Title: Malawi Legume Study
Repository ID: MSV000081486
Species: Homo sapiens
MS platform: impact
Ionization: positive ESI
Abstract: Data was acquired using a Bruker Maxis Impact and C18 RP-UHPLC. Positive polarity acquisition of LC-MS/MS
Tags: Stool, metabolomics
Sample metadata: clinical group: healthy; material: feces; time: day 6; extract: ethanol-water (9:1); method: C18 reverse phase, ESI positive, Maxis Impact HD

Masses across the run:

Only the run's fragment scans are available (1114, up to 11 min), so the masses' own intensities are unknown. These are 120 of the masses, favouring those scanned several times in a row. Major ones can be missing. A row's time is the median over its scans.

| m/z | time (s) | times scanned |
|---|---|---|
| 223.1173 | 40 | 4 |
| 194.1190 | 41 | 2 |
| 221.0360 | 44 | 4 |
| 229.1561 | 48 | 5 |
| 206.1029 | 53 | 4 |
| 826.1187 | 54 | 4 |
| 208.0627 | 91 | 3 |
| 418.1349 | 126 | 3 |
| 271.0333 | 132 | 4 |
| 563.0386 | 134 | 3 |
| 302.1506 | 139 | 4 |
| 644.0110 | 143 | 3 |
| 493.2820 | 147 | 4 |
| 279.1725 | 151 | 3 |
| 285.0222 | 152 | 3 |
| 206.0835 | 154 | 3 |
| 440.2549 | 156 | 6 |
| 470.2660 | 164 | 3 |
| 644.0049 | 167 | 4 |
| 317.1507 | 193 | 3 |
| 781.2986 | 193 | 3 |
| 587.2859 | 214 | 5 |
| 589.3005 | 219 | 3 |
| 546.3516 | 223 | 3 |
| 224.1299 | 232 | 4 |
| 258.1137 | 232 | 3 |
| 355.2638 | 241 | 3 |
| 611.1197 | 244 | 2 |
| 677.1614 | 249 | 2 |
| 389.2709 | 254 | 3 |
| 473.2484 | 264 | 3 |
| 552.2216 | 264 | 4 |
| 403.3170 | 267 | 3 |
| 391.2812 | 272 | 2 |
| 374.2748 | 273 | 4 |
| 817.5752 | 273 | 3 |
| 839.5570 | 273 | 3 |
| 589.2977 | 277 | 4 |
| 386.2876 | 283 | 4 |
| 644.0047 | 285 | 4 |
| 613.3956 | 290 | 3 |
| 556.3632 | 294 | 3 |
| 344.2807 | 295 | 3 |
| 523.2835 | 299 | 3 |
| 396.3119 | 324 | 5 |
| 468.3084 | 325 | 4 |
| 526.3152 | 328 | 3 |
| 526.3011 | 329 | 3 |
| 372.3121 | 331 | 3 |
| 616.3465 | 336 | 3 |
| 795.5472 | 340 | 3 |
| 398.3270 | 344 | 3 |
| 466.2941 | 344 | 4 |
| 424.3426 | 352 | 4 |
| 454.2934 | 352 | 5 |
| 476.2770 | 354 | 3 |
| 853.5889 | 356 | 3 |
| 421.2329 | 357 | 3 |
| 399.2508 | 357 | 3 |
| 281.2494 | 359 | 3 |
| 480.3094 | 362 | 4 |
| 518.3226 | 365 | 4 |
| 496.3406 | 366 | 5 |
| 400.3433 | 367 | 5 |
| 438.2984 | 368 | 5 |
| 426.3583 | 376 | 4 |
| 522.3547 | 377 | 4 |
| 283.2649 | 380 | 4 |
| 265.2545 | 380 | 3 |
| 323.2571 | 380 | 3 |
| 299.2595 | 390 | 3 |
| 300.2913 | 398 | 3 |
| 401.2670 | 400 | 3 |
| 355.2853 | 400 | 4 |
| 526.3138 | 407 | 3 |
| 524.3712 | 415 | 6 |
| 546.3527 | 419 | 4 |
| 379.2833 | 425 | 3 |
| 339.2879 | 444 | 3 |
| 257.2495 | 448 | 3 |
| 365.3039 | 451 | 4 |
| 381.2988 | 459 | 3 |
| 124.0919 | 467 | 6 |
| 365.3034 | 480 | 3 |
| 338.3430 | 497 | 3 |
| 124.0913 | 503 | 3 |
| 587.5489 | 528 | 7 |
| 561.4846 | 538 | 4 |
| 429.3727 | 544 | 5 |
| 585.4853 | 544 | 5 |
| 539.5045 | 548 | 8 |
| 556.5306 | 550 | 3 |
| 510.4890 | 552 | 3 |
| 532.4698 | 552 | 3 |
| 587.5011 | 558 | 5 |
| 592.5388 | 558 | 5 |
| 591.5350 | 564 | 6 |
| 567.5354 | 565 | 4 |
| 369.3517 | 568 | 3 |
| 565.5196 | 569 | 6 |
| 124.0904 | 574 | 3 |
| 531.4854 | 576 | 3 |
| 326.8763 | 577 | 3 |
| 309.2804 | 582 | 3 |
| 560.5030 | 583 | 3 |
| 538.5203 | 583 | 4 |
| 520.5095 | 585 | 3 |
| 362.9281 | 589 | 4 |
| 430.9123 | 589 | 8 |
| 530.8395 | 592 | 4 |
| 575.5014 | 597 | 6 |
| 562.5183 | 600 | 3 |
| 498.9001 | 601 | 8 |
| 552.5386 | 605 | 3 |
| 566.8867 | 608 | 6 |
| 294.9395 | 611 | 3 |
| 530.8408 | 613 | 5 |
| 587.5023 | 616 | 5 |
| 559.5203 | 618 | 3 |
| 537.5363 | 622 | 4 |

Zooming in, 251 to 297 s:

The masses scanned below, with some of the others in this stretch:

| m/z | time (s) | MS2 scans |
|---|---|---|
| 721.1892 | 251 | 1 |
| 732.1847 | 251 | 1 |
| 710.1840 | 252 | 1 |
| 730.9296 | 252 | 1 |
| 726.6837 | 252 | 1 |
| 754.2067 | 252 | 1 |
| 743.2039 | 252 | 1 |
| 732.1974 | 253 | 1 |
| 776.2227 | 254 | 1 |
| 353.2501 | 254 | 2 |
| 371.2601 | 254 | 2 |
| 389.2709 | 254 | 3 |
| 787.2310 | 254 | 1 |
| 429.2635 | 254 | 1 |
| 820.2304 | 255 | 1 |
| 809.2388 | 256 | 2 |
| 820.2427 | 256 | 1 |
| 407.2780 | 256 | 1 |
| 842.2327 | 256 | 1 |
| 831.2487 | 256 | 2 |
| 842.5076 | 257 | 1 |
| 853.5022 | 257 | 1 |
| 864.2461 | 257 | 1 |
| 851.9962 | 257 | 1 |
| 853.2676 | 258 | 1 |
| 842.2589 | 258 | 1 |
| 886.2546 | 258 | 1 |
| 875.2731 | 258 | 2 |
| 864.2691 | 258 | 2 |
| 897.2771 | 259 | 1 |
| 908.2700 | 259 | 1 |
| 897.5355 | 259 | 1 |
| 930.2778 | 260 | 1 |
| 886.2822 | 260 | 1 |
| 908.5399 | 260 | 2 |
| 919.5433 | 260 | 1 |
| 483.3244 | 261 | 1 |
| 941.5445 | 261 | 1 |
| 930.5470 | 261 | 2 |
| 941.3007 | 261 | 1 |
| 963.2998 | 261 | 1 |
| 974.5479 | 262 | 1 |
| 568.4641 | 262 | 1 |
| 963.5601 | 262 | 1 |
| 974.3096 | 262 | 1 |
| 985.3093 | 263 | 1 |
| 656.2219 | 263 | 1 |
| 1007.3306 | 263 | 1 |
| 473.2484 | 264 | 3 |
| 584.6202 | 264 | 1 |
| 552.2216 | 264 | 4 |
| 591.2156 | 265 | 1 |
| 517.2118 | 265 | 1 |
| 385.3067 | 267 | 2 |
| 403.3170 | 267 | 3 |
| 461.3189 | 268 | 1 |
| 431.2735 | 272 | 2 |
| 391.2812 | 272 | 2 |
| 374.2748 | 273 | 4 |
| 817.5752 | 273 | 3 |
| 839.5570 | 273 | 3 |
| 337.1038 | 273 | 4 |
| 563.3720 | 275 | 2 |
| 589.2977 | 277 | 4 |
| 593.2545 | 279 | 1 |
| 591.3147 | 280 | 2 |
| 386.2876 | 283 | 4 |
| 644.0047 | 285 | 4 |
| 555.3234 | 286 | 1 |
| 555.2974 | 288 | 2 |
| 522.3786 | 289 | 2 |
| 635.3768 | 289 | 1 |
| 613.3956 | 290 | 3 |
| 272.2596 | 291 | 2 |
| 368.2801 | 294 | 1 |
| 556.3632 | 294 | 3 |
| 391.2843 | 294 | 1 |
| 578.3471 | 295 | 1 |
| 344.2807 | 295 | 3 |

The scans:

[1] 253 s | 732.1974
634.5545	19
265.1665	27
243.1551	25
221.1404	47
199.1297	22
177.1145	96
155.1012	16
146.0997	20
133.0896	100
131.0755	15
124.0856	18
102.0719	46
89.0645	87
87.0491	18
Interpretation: Ion formula probably C37H34NO15+. A better scan would help confirm this.

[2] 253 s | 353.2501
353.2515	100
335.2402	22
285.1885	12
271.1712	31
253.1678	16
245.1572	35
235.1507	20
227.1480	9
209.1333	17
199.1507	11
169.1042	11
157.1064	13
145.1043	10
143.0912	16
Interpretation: Mass differences fit H2O to 335.2402, C5H8 to 285.1885. Tentative formulas, best first: C21H37O2S+, score 0.78. Assuming C21H37O2S+: fragments: 335.2402 C21H35OS+, 285.1885 C16H29O2S+, 271.1712 C15H27O2S+, 245.1572 C13H25O2S+, 235.1507 C15H23S+, 227.1480 C13H23OS+, 199.1507 C12H23S+, 169.1042 C10H17S+, 145.1043 C8H17S+.

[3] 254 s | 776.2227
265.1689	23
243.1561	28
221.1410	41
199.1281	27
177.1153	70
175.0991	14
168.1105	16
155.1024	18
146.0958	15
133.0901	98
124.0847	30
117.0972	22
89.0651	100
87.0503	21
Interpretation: Ion formula probably C32H42NO21+. A better scan would help confirm this. Much of the strong signal is not assigned to this ion.

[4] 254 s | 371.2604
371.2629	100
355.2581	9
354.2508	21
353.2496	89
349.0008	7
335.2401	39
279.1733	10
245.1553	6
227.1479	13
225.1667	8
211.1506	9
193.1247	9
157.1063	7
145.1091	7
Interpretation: Mass differences fit H2O to 353.2496, 2 H2O to 335.2401. Tentative formulas, best first: C21H39O3S+, score 0.26.

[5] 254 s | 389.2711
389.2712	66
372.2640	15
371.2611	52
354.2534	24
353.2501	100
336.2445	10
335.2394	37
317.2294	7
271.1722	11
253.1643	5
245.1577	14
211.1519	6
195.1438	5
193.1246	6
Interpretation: [M+H-H2O]+ of C24H38O5, probably 7-Ketodeoxycholic acid, CC(CCC(=O)O)C1CCC2C3C(=O)CC4CC(O)CCC4(C)C3CC(O)C12C. (p = 0.71). Likely class: Steroids and steroid derivatives.
Chance of each structure: 7-Ketodeoxycholic acid, CC(CCC(=O)O)C1CCC2C3C(=O)CC4CC(O)CCC4(C)C3CC(O)C12C as [M+H-H2O]+ 71%; CC(CCC(=O)O)C1CCC2C3=CCC4CC(O)CCC4(C)C3=CC(O)C21C as [M+H]+ 4%; other 25%
Peak assignments: 389.2712 C24H37O4+ precursor; 371.2611 C24H35O3+ (H2O lost); 353.2501 C24H33O2+ (2 H2O lost); 335.2394 C24H31O+ (3 H2O lost)

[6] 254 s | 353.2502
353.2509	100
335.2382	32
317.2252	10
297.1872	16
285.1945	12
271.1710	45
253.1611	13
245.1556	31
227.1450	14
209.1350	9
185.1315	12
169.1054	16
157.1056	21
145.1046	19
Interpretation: Mass differences fit H2O to 335.2382, C4H8 to 297.1872. Tentative formulas, best first: C21H37O2S+, score 0.30.

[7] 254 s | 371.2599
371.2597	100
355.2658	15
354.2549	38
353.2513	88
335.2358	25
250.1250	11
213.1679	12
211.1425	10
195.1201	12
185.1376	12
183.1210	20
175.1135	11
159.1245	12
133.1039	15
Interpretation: Comes out with scan 5, and the two masses fit one molecule, C24H38O5, as [M+H-H2O]+ there and [M+H-2H2O]+ here. So this ion is probably C24H35O3+.

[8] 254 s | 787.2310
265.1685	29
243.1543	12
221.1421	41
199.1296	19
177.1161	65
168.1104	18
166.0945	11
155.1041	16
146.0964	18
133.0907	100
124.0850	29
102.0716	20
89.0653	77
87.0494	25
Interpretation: Fragments with one fitting formula: 146.0964 C10H12N+.

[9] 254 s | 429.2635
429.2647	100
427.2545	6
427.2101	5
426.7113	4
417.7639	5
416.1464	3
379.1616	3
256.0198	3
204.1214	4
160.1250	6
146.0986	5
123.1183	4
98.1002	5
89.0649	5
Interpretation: Ion formula probably C24H38NaO5+. A better scan would help confirm this.

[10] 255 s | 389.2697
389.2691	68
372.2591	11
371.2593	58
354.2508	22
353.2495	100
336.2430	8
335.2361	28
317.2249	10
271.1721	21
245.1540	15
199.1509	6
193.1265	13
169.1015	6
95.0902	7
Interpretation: [M+H-H2O]+ of C24H38O5, probably 7-Ketodeoxycholic acid, CC(CCC(=O)O)C1CCC2C3C(=O)CC4CC(O)CCC4(C)C3CC(O)C12C. (p = 0.70). Likely class: Steroids and steroid derivatives.
Chance of each structure: 7-Ketodeoxycholic acid, CC(CCC(=O)O)C1CCC2C3C(=O)CC4CC(O)CCC4(C)C3CC(O)C12C as [M+H-H2O]+ 70%; CC(CCC(=O)O)C1CCC2C3=CCC4CC(O)CCC4(C)C3=CC(O)C21C as [M+H]+ 4%; other 26%
Peak assignments: 389.2691 C24H37O4+ precursor; 371.2593 C24H35O3+ (H2O lost); 353.2495 C24H33O2+ (2 H2O lost); 335.2361 C24H31O+ (3 H2O lost); 317.2249 C24H29+; 245.1540 C16H21O2+ (C8H16O2 lost); 169.1015 C13H13+

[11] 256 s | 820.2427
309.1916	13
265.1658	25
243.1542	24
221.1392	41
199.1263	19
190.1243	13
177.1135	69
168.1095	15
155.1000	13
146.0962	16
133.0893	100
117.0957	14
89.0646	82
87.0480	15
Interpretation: Fragments with one fitting formula: 146.0962 C10H12N+.

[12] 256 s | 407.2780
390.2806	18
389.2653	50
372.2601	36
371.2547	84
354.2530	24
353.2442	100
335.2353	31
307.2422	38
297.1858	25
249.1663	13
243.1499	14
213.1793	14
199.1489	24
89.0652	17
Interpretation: Ion formula C24H39O5+; adduct and structure open. A better scan would help confirm this.

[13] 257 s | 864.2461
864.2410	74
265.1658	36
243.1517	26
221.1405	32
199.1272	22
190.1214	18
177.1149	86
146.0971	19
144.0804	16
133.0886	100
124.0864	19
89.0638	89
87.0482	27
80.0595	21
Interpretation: Fragments with one fitting formula: 146.0971 C10H12N+.

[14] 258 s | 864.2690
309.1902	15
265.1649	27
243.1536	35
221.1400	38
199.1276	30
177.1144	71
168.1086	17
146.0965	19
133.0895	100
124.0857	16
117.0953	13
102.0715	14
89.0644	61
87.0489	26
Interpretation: Fragments with one fitting formula: 146.0965 C10H12N+.

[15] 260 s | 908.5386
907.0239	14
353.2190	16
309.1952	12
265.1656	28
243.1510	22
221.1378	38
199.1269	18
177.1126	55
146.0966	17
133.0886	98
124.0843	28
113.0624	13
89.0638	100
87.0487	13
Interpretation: Ion formula probably C48H78NO15+. A better scan would help confirm this. (p = 0.77).
Peak assignments: 353.2190 C16H33O8+; 265.1656 C12H25O6+; 221.1378 C10H21O5+; 177.1126 C8H17O4+; 146.0966 C10H12N+

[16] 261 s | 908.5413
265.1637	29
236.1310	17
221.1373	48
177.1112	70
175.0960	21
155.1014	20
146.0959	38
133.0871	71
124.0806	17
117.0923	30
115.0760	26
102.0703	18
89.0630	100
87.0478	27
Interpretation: Ion formula probably C48H78NO15+. A better scan would help confirm this. (p = 0.77).
Peak assignments: 265.1637 C12H25O6+; 221.1373 C10H21O5+; 177.1112 C8H17O4+; 175.0960 C8H15O4+; 146.0959 C10H12N+; 133.0871 C6H13O3+; 117.0923 C6H13O2+; 115.0760 C6H11O2+

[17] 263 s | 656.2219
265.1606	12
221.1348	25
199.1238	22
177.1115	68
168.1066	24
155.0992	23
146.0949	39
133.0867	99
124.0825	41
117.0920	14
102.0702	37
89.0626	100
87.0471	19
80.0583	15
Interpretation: Fragments with one fitting formula: 133.0867 C6H13O3+, 117.0920 C6H13O2+.

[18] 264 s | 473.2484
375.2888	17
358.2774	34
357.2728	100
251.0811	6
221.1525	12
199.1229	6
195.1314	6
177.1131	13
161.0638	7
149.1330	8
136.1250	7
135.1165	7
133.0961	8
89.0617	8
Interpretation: Fragments with one fitting formula: 149.1330 C11H17+, 133.0961 C5H13N2O2+.

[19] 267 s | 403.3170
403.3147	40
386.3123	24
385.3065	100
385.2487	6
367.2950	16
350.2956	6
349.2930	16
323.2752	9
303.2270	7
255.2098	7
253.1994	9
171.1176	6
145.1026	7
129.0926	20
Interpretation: Ion formula probably C21H43N2O5+. (p = 0.59).
Peak assignments: 403.3147 C21H43N2O5+ precursor; 385.3065 C21H41N2O4+ (H2O lost); 367.2950 C21H39N2O3+ (2 H2O lost); 349.2930 C19H41O5+ (C2H2N2 lost); 303.2270 C15H31N2O4+ (C6H12O lost); 255.2098 C19H27+; 171.1176 C13H15+

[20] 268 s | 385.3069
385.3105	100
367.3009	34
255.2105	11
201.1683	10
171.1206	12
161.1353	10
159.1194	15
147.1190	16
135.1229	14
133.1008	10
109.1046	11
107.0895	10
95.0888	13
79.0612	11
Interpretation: Ion formula probably C26H41O2+. A better scan would help confirm this.

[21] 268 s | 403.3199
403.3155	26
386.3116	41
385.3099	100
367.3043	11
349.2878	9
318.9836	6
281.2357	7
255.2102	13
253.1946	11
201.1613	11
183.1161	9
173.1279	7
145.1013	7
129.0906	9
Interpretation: C26H43O3+; most likely C26H42O3 as [M+H]+. No structure assigned. (p = 0.79).
Peak assignments: 385.3099 C26H41O2+ (H2O lost); 349.2878 C26H37+ (3 H2O lost); 255.2102 C19H27+ (C7H16O3 lost); 183.1161 C14H15+; 145.1013 C11H13+; 129.0906 C7H13O2+

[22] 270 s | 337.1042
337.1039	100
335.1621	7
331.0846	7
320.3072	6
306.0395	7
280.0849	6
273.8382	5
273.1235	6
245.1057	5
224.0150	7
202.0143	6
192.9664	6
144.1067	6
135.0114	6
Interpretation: Ion formula probably C18H18NaO5+. Another ion of the same compound would help confirm this.

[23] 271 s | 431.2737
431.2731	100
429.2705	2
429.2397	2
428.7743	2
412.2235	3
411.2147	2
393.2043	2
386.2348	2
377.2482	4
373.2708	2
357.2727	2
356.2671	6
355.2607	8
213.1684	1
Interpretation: Ion formula probably C24H40NaO5+. A better scan would help confirm this.

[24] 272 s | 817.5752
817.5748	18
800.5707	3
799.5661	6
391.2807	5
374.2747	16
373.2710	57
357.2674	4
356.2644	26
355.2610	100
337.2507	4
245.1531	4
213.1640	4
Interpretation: Ion formula probably C48H81O10+. (p = 0.72).
Peak assignments: 817.5748 C48H81O10+ precursor; 799.5661 C48H79O9+ (H2O lost); 373.2710 C24H37O3+; 355.2610 C24H35O2+; 337.2507 C24H33O+; 245.1531 C16H21O2+; 213.1640 C16H21+

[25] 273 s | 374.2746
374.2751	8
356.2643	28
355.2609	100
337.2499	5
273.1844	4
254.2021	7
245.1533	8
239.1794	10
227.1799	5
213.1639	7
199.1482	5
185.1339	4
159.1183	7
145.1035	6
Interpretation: Unknown.

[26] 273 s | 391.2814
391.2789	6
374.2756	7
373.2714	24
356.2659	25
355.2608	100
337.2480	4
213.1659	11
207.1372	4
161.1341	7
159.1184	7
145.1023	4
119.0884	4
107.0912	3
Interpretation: C24H39O4+; most likely C24H38O4 as [M+H]+. No structure assigned. A better scan would help confirm this. (p = 0.76).
Peak assignments: 373.2714 C24H37O3+ (H2O lost); 355.2608 C24H35O2+ (2 H2O lost); 145.1023 C11H13+

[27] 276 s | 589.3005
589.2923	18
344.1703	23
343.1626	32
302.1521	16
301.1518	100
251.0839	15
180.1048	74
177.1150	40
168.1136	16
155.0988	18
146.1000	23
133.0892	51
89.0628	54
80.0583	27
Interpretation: C33H41N4O6+; most likely C33H40N4O6 as [M+H]+. No structure assigned. (p = 0.86). Likely class: Tetrapyrroles and derivatives. A better scan would help confirm this.
Chance of each structure for C33H40N4O6 [M+H]+: C=CC1=C(C)C(CC2=NC(=Cc3[nH]c(CC4NC(=O)C(C)=C4CC)c(C)c3CCC(=O)O)C(CCC(=O)O)=C2C)NC1=O 33%; other 67%
Peak assignments: 301.1518 C12H21N4O5+; 251.0839 C20H11+; 168.1136 C8H14N3O+

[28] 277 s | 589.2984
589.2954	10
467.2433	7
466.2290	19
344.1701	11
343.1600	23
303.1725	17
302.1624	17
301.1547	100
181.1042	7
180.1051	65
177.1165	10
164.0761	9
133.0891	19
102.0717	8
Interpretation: C33H41N4O6+; most likely C33H40N4O6 as [M+H]+. No structure assigned. (p = 0.89). Likely class: Tetrapyrroles and derivatives.
Chance of each structure for C33H40N4O6 [M+H]+: C=CC1=C(C)C(Cc2[nH]c(Cc3[nH]c(CC4NC(=O)C(C)=C4C=C)c(C)c3CCC(=O)O)c(CCC(=O)O)c2C)NC1=O 22%; CCC1=C(C)C(=O)NC1=Cc1[nH]c(Cc2[nH]c(C=C3NC(=O)C(C)=C3CC)c(C)c2CCC(=O)O)c(CCC(=O)O)c1C 3%; C=CC1=C(C)C(Cc2[nH]c(Cc3[nH]c(CC4NC(=O)C(C=C)=C4C)c(C)c3CCC(=O)O)c(CCC(=O)O)c2C)NC1=O (in silico) 3%; other 72%
Peak assignments: 589.2954 C33H41N4O6+ precursor; 343.1600 C14H23N4O6+; 301.1547 C17H21N2O3+

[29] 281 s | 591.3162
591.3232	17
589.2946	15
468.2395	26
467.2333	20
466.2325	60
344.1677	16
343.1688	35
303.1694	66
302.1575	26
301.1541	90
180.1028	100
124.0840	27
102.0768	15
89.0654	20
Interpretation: Ion formula probably C33H43N4O6+. (p = 0.59). Likely class: Tetrapyrroles and derivatives.
Peak assignments: 591.3232 C33H43N4O6+ precursor; 468.2395 C27H34NO6+ (C6H9N3 lost); 466.2325 C26H32N3O5+ (C7H11NO lost); 343.1688 C24H23O2+; 303.1694 C17H23N2O3+; 301.1541 C17H21N2O3+; 180.1028 C10H14NO2+

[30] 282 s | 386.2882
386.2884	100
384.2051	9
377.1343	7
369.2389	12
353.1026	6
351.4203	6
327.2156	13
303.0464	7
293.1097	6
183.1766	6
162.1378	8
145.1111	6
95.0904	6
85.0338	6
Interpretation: Ion formula probably C21H40NO5+. A better scan would help confirm this.

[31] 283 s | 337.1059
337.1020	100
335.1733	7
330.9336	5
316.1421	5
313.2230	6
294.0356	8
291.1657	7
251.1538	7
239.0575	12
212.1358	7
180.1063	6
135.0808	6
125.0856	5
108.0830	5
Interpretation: Ion formula C18H18NaO5+; adduct and structure open. Another ion of the same compound would help confirm this.

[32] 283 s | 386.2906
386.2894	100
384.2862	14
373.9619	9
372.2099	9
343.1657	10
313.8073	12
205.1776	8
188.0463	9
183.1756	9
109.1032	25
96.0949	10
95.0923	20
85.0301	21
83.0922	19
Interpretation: Ion formula probably C21H40NO5+. A better scan would help confirm this. Much of the strong signal is not assigned to this ion.

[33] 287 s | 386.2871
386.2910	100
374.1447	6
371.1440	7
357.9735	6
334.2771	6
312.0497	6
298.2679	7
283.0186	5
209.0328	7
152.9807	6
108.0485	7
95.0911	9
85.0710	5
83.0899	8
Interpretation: Ion formula probably C21H40NO5+. A better scan would help confirm this.

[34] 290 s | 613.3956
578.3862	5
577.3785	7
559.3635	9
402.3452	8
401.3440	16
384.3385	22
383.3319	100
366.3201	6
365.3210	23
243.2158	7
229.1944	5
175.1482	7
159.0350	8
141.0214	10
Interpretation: Tentatively cholestane-3,7,12,25-tetrol-3-glucuronide, CC(CCCC(C)(C)O)C1CCC2C3C(O)CC4CC(OC5OC(C(=O)O)C(O)C(O)C5O)CCC4(C)C3CC(O)C12C or a related isomer (C33H56O10, [M+H]+). (p = 0.51). Likely class: Steroids and steroid derivatives.
Chance of each structure for C33H56O10 [M+H]+: cholestane-3,7,12,25-tetrol-3-glucuronide, CC(CCCC(C)(C)O)C1CCC2C3C(O)CC4CC(OC5OC(C(=O)O)C(O)C(O)C5O)CCC4(C)C3CC(O)C12C 20%; other 80%
Peak assignments: 559.3635 C33H51O7+ (3 H2O lost); 401.3440 C27H45O2+; 383.3319 C27H43O+; 229.1944 C17H25+; 175.1482 C13H19+

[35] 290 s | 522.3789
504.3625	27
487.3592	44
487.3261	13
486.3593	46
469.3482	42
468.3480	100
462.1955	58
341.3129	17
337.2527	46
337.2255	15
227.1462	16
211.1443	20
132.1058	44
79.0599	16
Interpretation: Ion formula C30H52NO6+; adduct and structure open. Much of the strong signal is not assigned to this ion.

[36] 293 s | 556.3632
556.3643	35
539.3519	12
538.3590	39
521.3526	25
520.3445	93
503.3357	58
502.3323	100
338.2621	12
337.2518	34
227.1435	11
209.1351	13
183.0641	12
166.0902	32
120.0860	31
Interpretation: Phe-CA, CC(CCC(=O)NC(Cc1ccccc1)C(=O)O)C1CCC2C3C(O)CC4CC(O)CCC4(C)C3CC(O)C12C or a close isomer (C33H49NO6, [M+H]+). (p = 0.92). Likely class: Steroids and steroid derivatives.
Chance of each structure for C33H49NO6 [M+H]+: Phe-CA, CC(CCC(=O)NC(Cc1ccccc1)C(=O)O)C1CCC2C3C(O)CC4CC(O)CCC4(C)C3CC(O)C12C 42%; other 58%
Peak assignments: 556.3643 C33H50NO6+ precursor; 520.3445 C33H46NO4+ (2 H2O lost); 503.3357 C30H47O6+ (C3H3N lost); 502.3323 C33H44NO3+ (3 H2O lost); 337.2518 C24H33O+; 227.1435 C16H19O+; 183.0641 C9H11O4+

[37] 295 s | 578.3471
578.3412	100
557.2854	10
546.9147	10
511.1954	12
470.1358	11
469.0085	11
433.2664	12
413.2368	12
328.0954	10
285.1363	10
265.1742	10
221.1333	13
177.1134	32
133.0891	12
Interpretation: Comes out with scan 36, and together they fit one molecule, C33H49NO6, as [M+H]+ there and [M+Na]+ here. The ion is then C33H49NNaO6+.

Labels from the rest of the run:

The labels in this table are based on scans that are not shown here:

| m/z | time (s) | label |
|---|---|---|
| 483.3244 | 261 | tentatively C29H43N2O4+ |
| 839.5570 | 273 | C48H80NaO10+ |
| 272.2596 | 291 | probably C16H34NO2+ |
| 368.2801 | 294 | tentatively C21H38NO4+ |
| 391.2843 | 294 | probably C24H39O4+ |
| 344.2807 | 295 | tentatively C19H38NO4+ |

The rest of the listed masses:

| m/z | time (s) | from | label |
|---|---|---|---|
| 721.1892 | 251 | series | likely an ethoxylated polymer, one of a series with steps of C2H4O |
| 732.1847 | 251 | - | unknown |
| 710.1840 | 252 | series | likely an ethoxylated polymer, one of a series with steps of C2H4O |
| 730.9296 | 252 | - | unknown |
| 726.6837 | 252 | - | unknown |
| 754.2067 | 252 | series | likely an ethoxylated polymer, one of a series with steps of C2H4O |
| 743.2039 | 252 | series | likely an ethoxylated polymer, one of a series with steps of C2H4O |
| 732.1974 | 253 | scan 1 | tentatively C37H34NO15+, in a PEG-type series, so probably a contaminant |
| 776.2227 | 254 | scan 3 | tentatively C32H42NO21+ (the spectrum may be mixed), in a PEG-type series, so probably a contaminant |
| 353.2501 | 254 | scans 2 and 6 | unknown |
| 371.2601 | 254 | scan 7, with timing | probably [M+H-2H2O]+ of the molecule that gives 389.2709 (likely 7-Ketodeoxycholic acid) |
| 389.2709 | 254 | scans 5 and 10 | likely 7-Ketodeoxycholic acid, C24H38O5 [M+H-H2O]+ |
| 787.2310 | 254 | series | likely an ethoxylated polymer, one of a series with steps of C2H4O |
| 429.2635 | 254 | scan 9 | tentatively C24H38NaO5+ |
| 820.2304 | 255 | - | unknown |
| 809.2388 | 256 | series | likely an ethoxylated polymer, one of a series with steps of C2H4O |
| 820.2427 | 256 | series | likely an ethoxylated polymer, one of a series with steps of C2H4O |
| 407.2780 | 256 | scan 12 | probably C24H39O5+ |
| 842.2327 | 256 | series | likely an ethoxylated polymer, one of a series with steps of C2H4O |
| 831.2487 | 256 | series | likely an ethoxylated polymer, one of a series with steps of C2H4O |
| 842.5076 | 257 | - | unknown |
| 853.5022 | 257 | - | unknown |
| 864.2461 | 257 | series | likely an ethoxylated polymer, one of a series with steps of C2H4O |
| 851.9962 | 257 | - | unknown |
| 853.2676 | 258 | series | likely an ethoxylated polymer, one of a series with steps of C2H4O |
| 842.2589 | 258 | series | likely an ethoxylated polymer, one of a series with steps of C2H4O |
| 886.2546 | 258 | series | likely an ethoxylated polymer, one of a series with steps of C2H4O |
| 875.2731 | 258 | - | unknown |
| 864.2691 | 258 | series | likely an ethoxylated polymer, one of a series with steps of C2H4O |
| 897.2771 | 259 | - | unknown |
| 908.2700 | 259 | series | likely an ethoxylated polymer, one of a series with steps of C2H4O |
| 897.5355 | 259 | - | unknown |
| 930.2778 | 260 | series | likely an ethoxylated polymer, one of a series with steps of C2H4O |
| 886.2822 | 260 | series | likely an ethoxylated polymer, one of a series with steps of C2H4O |
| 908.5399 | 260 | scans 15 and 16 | tentatively C48H78NO15+ |
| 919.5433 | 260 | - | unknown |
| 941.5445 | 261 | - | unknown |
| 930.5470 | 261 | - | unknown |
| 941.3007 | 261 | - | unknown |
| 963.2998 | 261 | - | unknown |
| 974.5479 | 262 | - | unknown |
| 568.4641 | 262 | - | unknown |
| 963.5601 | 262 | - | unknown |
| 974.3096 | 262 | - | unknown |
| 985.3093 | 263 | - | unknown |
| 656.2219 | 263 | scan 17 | unknown |
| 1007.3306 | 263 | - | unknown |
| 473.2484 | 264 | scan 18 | unknown |
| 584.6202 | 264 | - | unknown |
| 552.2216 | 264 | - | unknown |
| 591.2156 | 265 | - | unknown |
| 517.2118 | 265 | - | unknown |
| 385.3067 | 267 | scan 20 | tentatively C26H41O2+ |
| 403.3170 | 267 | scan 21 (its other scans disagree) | probably C26H42O3 [M+H]+ |
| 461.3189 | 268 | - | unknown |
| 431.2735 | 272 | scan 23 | tentatively C24H40NaO5+ |
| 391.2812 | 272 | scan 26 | probably C24H38O4 [M+H]+ |
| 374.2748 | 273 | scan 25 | unknown |
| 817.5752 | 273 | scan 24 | tentatively C48H81O10+ |
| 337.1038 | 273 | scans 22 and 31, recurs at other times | tentatively C18H18NaO5+ (perhaps background, or a peak's tail) |
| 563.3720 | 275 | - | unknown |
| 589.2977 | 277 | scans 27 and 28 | probably C33H40N4O6 [M+H]+ |
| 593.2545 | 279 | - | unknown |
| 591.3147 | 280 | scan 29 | tentatively C33H43N4O6+ |
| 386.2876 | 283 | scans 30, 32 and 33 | tentatively C21H40NO5+ |
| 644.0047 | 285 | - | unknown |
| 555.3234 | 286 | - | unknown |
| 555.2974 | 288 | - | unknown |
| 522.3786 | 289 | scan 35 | probably C30H52NO6+ (the spectrum may be mixed) |
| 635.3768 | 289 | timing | probably [M+Na]+ of the molecule that gives 613.3956 (tentatively cholestane-3,7,12,25-tetrol-3-glucuronide or an isomer) |
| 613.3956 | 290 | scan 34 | tentatively cholestane-3,7,12,25-tetrol-3-glucuronide or an isomer, C33H56O10 [M+H]+ |
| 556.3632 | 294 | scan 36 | Phe-CA or an isomer, C33H49NO6 [M+H]+ |
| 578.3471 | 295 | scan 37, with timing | probably [M+Na]+ of the molecule that gives 556.3632 (Phe-CA or an isomer) |

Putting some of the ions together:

- At 254 s, 2 masses probably come from one molecule, likely 7-Ketodeoxycholic acid (C24H38O5): 389.2709 [M+H-H2O]+ and 371.2601 [M+H-2H2O]+.
- At 290 s, 2 masses probably come from one molecule, tentatively cholestane-3,7,12,25-tetrol-3-glucuronide or an isomer (C33H56O10): 613.3956 [M+H]+ and 635.3768 [M+Na]+.
- At 294 s, 2 masses probably come from one molecule, Phe-CA or an isomer (C33H49NO6): 556.3632 [M+H]+ and 578.3471 [M+Na]+.